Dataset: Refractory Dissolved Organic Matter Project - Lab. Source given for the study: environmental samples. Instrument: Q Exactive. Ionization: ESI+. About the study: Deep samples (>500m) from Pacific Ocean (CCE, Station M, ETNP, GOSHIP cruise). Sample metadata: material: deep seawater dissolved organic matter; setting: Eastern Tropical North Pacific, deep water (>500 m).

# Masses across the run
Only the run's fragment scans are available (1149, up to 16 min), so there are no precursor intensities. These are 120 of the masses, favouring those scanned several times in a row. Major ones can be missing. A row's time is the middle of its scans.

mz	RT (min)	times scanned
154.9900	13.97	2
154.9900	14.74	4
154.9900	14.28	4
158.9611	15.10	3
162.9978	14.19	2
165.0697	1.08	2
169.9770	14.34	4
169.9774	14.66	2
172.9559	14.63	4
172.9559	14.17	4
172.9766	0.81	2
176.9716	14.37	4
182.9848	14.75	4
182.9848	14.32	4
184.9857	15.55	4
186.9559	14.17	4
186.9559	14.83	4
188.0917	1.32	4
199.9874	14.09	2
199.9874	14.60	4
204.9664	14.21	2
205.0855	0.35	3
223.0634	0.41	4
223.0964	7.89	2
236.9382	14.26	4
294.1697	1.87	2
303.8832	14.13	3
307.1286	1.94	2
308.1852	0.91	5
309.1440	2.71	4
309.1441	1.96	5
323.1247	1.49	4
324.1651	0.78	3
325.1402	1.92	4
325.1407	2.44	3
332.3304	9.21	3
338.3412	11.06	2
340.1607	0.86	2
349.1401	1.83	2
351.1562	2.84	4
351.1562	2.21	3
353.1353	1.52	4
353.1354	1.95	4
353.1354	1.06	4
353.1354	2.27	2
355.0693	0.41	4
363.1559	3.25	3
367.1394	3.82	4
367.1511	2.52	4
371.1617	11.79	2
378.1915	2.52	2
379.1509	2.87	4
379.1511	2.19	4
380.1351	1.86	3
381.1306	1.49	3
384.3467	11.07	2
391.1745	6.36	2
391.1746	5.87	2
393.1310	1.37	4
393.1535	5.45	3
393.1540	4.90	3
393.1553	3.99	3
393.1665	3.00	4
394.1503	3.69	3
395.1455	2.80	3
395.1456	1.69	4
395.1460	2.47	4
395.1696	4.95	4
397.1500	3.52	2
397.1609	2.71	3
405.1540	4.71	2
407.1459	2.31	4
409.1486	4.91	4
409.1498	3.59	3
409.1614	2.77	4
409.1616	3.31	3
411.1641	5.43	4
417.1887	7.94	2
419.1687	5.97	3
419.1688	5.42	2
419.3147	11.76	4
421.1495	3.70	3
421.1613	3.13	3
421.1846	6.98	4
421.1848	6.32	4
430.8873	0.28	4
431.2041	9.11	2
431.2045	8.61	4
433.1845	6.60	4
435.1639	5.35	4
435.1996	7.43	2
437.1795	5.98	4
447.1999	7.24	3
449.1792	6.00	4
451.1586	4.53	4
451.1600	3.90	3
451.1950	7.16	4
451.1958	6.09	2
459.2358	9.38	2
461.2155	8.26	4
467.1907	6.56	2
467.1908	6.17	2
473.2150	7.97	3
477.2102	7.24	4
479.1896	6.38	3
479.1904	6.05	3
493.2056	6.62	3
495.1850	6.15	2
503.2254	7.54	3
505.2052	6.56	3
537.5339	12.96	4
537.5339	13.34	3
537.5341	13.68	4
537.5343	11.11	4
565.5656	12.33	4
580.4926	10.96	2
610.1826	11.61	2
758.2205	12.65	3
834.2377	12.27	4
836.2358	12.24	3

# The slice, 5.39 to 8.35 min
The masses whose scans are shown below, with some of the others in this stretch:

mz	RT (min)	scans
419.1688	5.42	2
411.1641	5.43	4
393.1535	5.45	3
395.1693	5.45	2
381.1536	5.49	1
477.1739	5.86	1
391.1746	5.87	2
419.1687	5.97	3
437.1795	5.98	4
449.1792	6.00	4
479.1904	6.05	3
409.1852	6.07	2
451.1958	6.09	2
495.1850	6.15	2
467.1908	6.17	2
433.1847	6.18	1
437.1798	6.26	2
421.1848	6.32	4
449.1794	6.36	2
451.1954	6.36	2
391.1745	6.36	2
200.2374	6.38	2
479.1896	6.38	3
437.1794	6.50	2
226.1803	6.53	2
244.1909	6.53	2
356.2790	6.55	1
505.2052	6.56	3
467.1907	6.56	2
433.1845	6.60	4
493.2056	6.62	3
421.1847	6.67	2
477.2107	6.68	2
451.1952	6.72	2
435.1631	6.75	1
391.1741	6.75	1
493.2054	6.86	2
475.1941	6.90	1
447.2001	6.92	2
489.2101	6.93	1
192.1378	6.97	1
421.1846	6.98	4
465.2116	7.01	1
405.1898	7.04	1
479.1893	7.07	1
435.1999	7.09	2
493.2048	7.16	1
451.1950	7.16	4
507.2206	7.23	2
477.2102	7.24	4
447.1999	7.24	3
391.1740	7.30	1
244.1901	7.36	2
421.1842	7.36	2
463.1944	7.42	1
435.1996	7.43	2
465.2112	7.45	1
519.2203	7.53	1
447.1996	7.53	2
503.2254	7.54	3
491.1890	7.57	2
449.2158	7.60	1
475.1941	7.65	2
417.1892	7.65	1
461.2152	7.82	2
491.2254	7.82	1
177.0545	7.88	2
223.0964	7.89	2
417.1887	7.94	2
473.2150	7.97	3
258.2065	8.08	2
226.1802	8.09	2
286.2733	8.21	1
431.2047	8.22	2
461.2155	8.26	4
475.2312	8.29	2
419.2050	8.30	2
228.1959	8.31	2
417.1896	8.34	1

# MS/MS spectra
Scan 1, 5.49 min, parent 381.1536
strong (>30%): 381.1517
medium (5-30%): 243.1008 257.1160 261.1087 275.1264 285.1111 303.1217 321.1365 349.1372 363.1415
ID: C19H25O8+; most likely C19H24O8 as [M+H]+. No structure assigned. Confidence 0.91.
Peaks:
  243.1008 C15H15O3+
  257.1160 C16H17O3+
  275.1264 C16H19O4+
  285.1111 C17H17O4+
  303.1217 C17H19O5+ (loss of C2H6O3)
  363.1415 C19H23O7+ (loss of H2O)
  381.1517 C19H25O8+ precursor

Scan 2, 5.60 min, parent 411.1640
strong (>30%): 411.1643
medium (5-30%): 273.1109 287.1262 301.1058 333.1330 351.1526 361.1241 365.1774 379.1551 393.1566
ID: Composition C20H27O9+; not identified further. Confidence 0.96.
Peaks:
  273.1109 C16H17O4+
  287.1262 C17H19O4+
  301.1058 C17H17O5+
  333.1330 C18H21O6+ (loss of C2H6O3)
  411.1643 C20H27O9+ precursor

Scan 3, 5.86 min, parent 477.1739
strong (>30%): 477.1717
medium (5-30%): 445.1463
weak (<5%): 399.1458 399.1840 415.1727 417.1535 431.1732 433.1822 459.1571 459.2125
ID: Mass differences fit CH4O to 445.1463, CO2 to 433.1822. Formula: undetermined. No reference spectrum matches.

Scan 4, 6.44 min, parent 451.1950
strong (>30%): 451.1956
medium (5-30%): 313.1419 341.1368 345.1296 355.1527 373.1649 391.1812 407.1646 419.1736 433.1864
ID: C23H31O9+; most likely C23H30O9 as [M+H]+. No structure assigned.

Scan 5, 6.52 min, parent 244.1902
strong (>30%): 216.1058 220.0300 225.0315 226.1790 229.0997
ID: Composition C13H26NO3+; not identified further. A better scan would help confirm this.

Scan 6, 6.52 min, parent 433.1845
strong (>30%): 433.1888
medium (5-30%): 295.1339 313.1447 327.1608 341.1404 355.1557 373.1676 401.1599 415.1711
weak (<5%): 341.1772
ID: Formula: undetermined. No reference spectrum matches.

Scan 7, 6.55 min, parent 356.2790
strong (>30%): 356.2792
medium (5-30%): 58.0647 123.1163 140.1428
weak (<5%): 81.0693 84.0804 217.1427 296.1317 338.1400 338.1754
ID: C20H38NO4+; most likely C20H37NO4 as [M+H]+. No structure assigned. Confidence 0.95. Likely class: Fatty Acyls.
Peaks:
  58.0647 C3H8N+
  81.0693 C6H9+
  84.0804 C5H10N+
  123.1163 C9H15+
  140.1428 C9H18N+
  217.1427 C11H21O4+
  356.2792 C20H38NO4+ precursor
Chance of each structure for C20H37NO4 [M+H]+:
  COC(=O)CCCCCCCCC(=O)OC1CC(C)(C)NC(C)(C)C1 (in silico), p=0.18
  CC1(C)CC(OC(=O)CCCCCCCCCC(=O)O)CC(C)(C)N1 (in silico), p=0.03
  other, p=0.79

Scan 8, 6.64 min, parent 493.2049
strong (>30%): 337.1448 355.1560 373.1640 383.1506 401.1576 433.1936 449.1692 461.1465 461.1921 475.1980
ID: Best ion formula, uncertain: C25H33O10+.

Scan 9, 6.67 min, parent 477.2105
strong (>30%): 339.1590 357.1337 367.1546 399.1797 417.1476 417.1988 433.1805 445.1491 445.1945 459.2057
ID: Composition C25H33O9+; not identified further. A better scan would help confirm this.

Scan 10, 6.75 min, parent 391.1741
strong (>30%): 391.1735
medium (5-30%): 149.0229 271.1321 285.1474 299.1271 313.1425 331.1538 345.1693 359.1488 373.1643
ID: Composition C21H27O7+; not identified further. Confidence 0.97.
Peaks:
  149.0229 C8H5O3+
  271.1321 C17H19O3+
  285.1474 C18H21O3+
  299.1271 C18H19O4+ (loss of C3H8O3)
  313.1425 C19H21O4+ (loss of C2H6O3)
  331.1538 C19H23O5+ (loss of C2H4O2)
  345.1693 C20H25O5+ (loss of CH2O2)
  359.1488 C20H23O6+ (loss of CH4O)
  373.1643 C21H25O6+ (loss of H2O)
  391.1735 C21H27O7+ precursor

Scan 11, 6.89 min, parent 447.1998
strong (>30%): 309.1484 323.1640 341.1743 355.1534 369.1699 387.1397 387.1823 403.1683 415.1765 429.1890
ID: C24H31O8+; most likely C24H30O8 as [M+H]+. No structure assigned. A better scan would help confirm this. Confidence 0.75.
Peaks:
  309.1484 C20H21O3+
  323.1640 C21H23O3+
  341.1743 C21H25O4+
  355.1534 C21H23O5+ (loss of C3H8O3)
  429.1890 C24H29O7+ (loss of H2O)
Chance of each structure for C24H30O8 [M+H]+:
  COC(=O)C1C(O)C2=CC(=O)CCC2(C)C23OC2CC2(C)C(CCC24CC(O)C(=O)O4)C13, p=0.33
  COC(=O)C1C(=O)C2CC(=O)CCC2(C)C23OC2CC2(C)C(CCC24CC(O)C(=O)O4)C13, p=0.04
  other, p=0.63

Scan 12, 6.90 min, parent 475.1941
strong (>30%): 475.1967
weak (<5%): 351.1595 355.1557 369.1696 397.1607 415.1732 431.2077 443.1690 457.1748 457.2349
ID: Best ion formula, uncertain: C25H31O9+. A better scan would help confirm this.

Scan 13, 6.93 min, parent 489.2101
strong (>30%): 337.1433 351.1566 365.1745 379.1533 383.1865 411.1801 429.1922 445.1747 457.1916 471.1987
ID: Best ion formula, uncertain: C26H33O9+. Confidence 0.87.
Peaks:
  337.1433 C21H21O4+
  351.1566 C22H23O4+
  365.1745 C23H25O4+
  379.1533 C23H23O5+
  411.1801 C24H27O6+ (loss of C2H6O3)
  471.1987 C26H31O8+ (loss of H2O)

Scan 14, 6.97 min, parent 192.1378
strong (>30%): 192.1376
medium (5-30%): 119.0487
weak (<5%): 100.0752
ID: Composition C12H18NO+; not identified further. Confidence 1.00. Likely class: Benzene and substituted derivatives.
Peaks:
  100.0752 C5H10NO+ (loss of C7H8)
  119.0487 C8H7O+ (loss of C4H11N)
  192.1376 C12H18NO+ precursor

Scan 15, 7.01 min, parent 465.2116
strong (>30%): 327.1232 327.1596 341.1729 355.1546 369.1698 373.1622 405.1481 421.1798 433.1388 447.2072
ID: Best ion formula, uncertain: C24H33O9+.

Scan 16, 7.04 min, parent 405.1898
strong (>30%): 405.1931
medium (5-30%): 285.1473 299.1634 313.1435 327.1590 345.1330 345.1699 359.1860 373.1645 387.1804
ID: Formula candidates: C23H25N4O3+, score 0.12. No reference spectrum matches.

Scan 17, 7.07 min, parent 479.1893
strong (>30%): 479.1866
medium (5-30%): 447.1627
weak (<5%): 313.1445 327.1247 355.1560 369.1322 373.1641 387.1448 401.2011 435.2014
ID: Composition C24H31O10+; not identified further. A better scan would help confirm this.

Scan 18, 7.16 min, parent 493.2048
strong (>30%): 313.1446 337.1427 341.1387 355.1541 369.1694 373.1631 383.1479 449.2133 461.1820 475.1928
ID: Mass differences fit H2O to 475.1928, CO2 to 449.2133. Formula: undetermined. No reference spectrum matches.

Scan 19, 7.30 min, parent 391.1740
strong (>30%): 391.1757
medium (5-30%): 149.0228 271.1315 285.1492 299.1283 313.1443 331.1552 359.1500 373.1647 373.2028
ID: Composition C21H27O7+; not identified further. Possibly formed in the source.

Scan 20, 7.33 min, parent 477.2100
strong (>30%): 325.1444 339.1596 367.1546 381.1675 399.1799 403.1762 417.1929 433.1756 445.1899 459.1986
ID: Best ion formula, uncertain: C25H33O9+. A better scan would help confirm this.

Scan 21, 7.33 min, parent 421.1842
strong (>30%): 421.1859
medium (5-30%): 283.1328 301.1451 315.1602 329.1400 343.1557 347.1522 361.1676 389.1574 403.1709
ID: Composition C22H29O8+; not identified further. A better scan would help confirm this.

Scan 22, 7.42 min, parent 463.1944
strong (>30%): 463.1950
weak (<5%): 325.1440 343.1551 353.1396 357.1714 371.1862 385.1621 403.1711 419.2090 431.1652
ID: Composition C24H31O9+; not identified further. A better scan would help confirm this.

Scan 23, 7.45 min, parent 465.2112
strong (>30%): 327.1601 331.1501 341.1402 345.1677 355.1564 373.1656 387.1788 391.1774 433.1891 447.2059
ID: Best ion formula, uncertain: C24H33O9+. A better scan would help confirm this.

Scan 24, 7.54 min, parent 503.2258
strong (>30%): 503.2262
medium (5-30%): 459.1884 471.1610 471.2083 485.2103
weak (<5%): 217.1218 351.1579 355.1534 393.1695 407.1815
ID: Best ion formula, uncertain: C27H35O9+. Confidence 0.60.
Peaks:
  217.1218 C14H17O2+
  351.1579 C22H23O4+
  355.1534 C21H23O5+
  393.1695 C24H25O5+
  503.2262 C27H35O9+ precursor
Chance of each structure for C27H34O9 [M+H]+:
  Cyclocalamin, COC(=O)CC1OC(C)(C)C2C(=O)C(O)C3(C)C(CCC4(C)C(c5ccoc5)OC(=O)C5OC543)C12C, p=0.10
  Isocyclocalamin, COC(=O)CC1OC(C)(C)C2C(O)C(=O)C3(C)C(CCC4(C)C(c5ccoc5)OC(=O)C5OC543)C12C, p=0.07
  other, p=0.83

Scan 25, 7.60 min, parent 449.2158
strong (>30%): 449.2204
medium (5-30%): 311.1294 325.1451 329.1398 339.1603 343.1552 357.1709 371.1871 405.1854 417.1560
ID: Composition C24H33O8+; not identified further. A better scan would help confirm this.

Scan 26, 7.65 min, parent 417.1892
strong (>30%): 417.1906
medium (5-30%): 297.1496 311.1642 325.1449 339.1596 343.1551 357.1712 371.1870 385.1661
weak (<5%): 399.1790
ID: Best ion formula, uncertain: C23H29O7+. This ion alone may not settle the call.

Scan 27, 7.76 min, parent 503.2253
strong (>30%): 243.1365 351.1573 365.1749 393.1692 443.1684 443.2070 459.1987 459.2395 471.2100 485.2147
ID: Best ion formula, uncertain: C27H35O9+. A better scan would help confirm this. Confidence 0.78.
Peaks:
  243.1365 C16H19O2+
  351.1573 C22H23O4+
  393.1692 C24H25O5+
  443.1684 C24H27O8+ (loss of C3H8O)
  459.1987 C25H31O8+ (loss of C2H4O)
  485.2147 C27H33O8+ (loss of H2O)
Chance of each structure for C27H34O9 [M+H]+:
  COC(=O)CC1C(C)(C)C2OC34CC2C(=O)C1(C)C3(O)CCC1(C)C(c2ccoc2)OC(=O)CC14O, p=0.21
  Cyclocalamin, COC(=O)CC1OC(C)(C)C2C(=O)C(O)C3(C)C(CCC4(C)C(c5ccoc5)OC(=O)C5OC543)C12C, p=0.09
  COC(=O)C(O)C1C(C)(C)C2OC34CC2C(=O)C1(C)C3CCC1(C)C(c2ccoc2)OC(=O)CC14O, p=0.03
  other, p=0.67

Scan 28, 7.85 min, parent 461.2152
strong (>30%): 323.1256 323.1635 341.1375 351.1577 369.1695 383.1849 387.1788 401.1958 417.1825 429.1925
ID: C25H33O8+; most likely C25H32O8 as [M+H]+. No structure assigned. Confidence 0.77.
Peaks:
  323.1635 C21H23O3+
  341.1375 C20H21O5+
  351.1577 C22H23O4+
  369.1695 C22H25O5+ (loss of C3H8O3)
  383.1849 C23H27O5+ (loss of C2H6O3)
  387.1788 C22H27O6+ (loss of C3H6O2)
  401.1958 C23H29O6+ (loss of C2H4O2)

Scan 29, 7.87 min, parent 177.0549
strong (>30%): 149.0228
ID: Tentatively Monoethyl phthalate, CCOC(=O)c1ccccc1C(=O)O (C10H10O4, [M+H-H2O]+). Confidence 0.63.
Peaks:
  149.0228 C8H5O3+ (loss of C2H4)
Chance of each structure for C10H10O4 [M+H-H2O]+:
  Monoethyl phthalate, CCOC(=O)c1ccccc1C(=O)O, p=0.63
  other, p=0.37

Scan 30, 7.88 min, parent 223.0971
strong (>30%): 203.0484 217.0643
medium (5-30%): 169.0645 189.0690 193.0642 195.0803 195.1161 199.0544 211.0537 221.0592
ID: Best ion formula, uncertain: C12H15O4+. A better scan would help confirm this.

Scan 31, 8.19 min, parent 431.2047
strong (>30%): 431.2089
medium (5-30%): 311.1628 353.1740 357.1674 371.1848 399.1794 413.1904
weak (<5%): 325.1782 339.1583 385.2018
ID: Formula candidates: C24H31O7+, score 0.87. The first would be C24H30O7 as [M+H]+. Assuming C24H31O7+: fragment formulas: 399.1794 C23H27O6+, 371.1848 C22H27O5+, 357.1674 C21H25O5+, 353.1740 C22H25O4+, 339.1583 C21H23O4+, 325.1782 C21H25O3+, 311.1628 C20H23O3+. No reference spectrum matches.

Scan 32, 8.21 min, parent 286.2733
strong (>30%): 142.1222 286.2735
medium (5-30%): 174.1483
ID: Composition C17H36NO2+; not identified further. Confidence 0.99.
Peaks:
  142.1222 C8H16NO+
  174.1483 C9H20NO2+
  286.2735 C17H36NO2+ precursor

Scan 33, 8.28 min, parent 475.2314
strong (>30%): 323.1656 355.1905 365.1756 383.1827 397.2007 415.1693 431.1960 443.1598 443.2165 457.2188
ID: Composition C26H35O8+; not identified further. A better scan would help confirm this.

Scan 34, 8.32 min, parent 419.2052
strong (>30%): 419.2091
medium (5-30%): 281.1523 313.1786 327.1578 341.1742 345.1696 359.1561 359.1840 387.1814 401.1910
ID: Best ion formula, uncertain: C23H31O7+. A better scan would help confirm this. Confidence 0.90.
Peaks:
  281.1523 C19H21O2+
  313.1786 C20H25O3+
  327.1578 C20H23O4+ (loss of C3H8O3)
  341.1742 C21H25O4+ (loss of C2H6O3)
  345.1696 C20H25O5+ (loss of C3H6O2)
  359.1840 C21H27O5+ (loss of C2H4O2)
  419.2091 C23H31O7+ precursor

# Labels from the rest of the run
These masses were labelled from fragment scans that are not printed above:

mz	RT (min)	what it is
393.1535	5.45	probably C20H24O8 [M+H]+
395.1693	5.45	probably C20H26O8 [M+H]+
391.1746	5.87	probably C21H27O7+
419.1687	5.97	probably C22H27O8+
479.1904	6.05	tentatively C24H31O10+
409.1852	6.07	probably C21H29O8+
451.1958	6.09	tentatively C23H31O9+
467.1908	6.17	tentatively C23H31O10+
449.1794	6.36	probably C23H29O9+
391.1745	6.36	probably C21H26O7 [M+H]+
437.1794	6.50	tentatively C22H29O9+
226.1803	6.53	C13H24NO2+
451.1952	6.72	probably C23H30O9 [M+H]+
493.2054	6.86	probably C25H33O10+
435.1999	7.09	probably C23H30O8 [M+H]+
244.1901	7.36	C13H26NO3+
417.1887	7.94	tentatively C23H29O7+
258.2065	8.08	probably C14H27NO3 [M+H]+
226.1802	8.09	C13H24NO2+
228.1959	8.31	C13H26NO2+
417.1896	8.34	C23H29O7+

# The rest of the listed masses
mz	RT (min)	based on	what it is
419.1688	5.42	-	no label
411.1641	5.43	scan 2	C20H27O9+
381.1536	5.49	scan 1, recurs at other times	probably C19H24O8 [M+H]+ (perhaps background, or a peak's tail)
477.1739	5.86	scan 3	no label
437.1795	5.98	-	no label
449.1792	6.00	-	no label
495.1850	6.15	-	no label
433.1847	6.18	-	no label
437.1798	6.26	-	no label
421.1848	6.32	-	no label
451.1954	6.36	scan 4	probably C23H30O9 [M+H]+
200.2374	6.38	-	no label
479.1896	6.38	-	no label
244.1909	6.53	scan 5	probably C13H26NO3+
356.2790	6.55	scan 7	probably C20H37NO4 [M+H]+
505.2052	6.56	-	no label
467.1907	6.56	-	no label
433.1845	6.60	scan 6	no label
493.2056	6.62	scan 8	tentatively C25H33O10+
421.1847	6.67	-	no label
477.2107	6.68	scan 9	probably C25H33O9+
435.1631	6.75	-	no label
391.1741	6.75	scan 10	C21H27O7+
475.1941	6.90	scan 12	tentatively C25H31O9+
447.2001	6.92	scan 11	probably C24H30O8 [M+H]+
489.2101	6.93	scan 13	tentatively C26H33O9+
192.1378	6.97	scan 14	C12H18NO+
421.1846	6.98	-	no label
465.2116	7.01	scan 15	tentatively C24H33O9+
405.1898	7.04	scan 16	no label
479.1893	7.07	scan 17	probably C24H31O10+
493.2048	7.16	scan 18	no label
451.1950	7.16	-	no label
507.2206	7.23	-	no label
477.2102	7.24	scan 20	tentatively C25H33O9+
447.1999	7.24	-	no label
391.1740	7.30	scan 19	probably C21H27O7+
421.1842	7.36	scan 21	probably C22H29O8+
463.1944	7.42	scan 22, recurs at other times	probably C24H31O9+ (perhaps background, or a peak's tail)
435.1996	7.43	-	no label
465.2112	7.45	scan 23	tentatively C24H33O9+
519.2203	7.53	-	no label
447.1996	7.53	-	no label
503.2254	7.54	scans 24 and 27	tentatively C27H35O9+
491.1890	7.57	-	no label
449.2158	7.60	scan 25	probably C24H33O8+
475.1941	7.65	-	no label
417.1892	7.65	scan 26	tentatively C23H29O7+
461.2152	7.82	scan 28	probably C25H32O8 [M+H]+
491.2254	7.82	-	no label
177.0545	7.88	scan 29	tentatively Monoethyl phthalate, C10H10O4 [M+H-H2O]+, usually a lab contaminant
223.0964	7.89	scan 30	tentatively C12H15O4+
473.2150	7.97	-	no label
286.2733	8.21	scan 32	C17H36NO2+
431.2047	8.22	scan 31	no label
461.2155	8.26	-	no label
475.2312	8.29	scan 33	probably C26H35O8+
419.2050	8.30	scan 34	tentatively C23H31O7+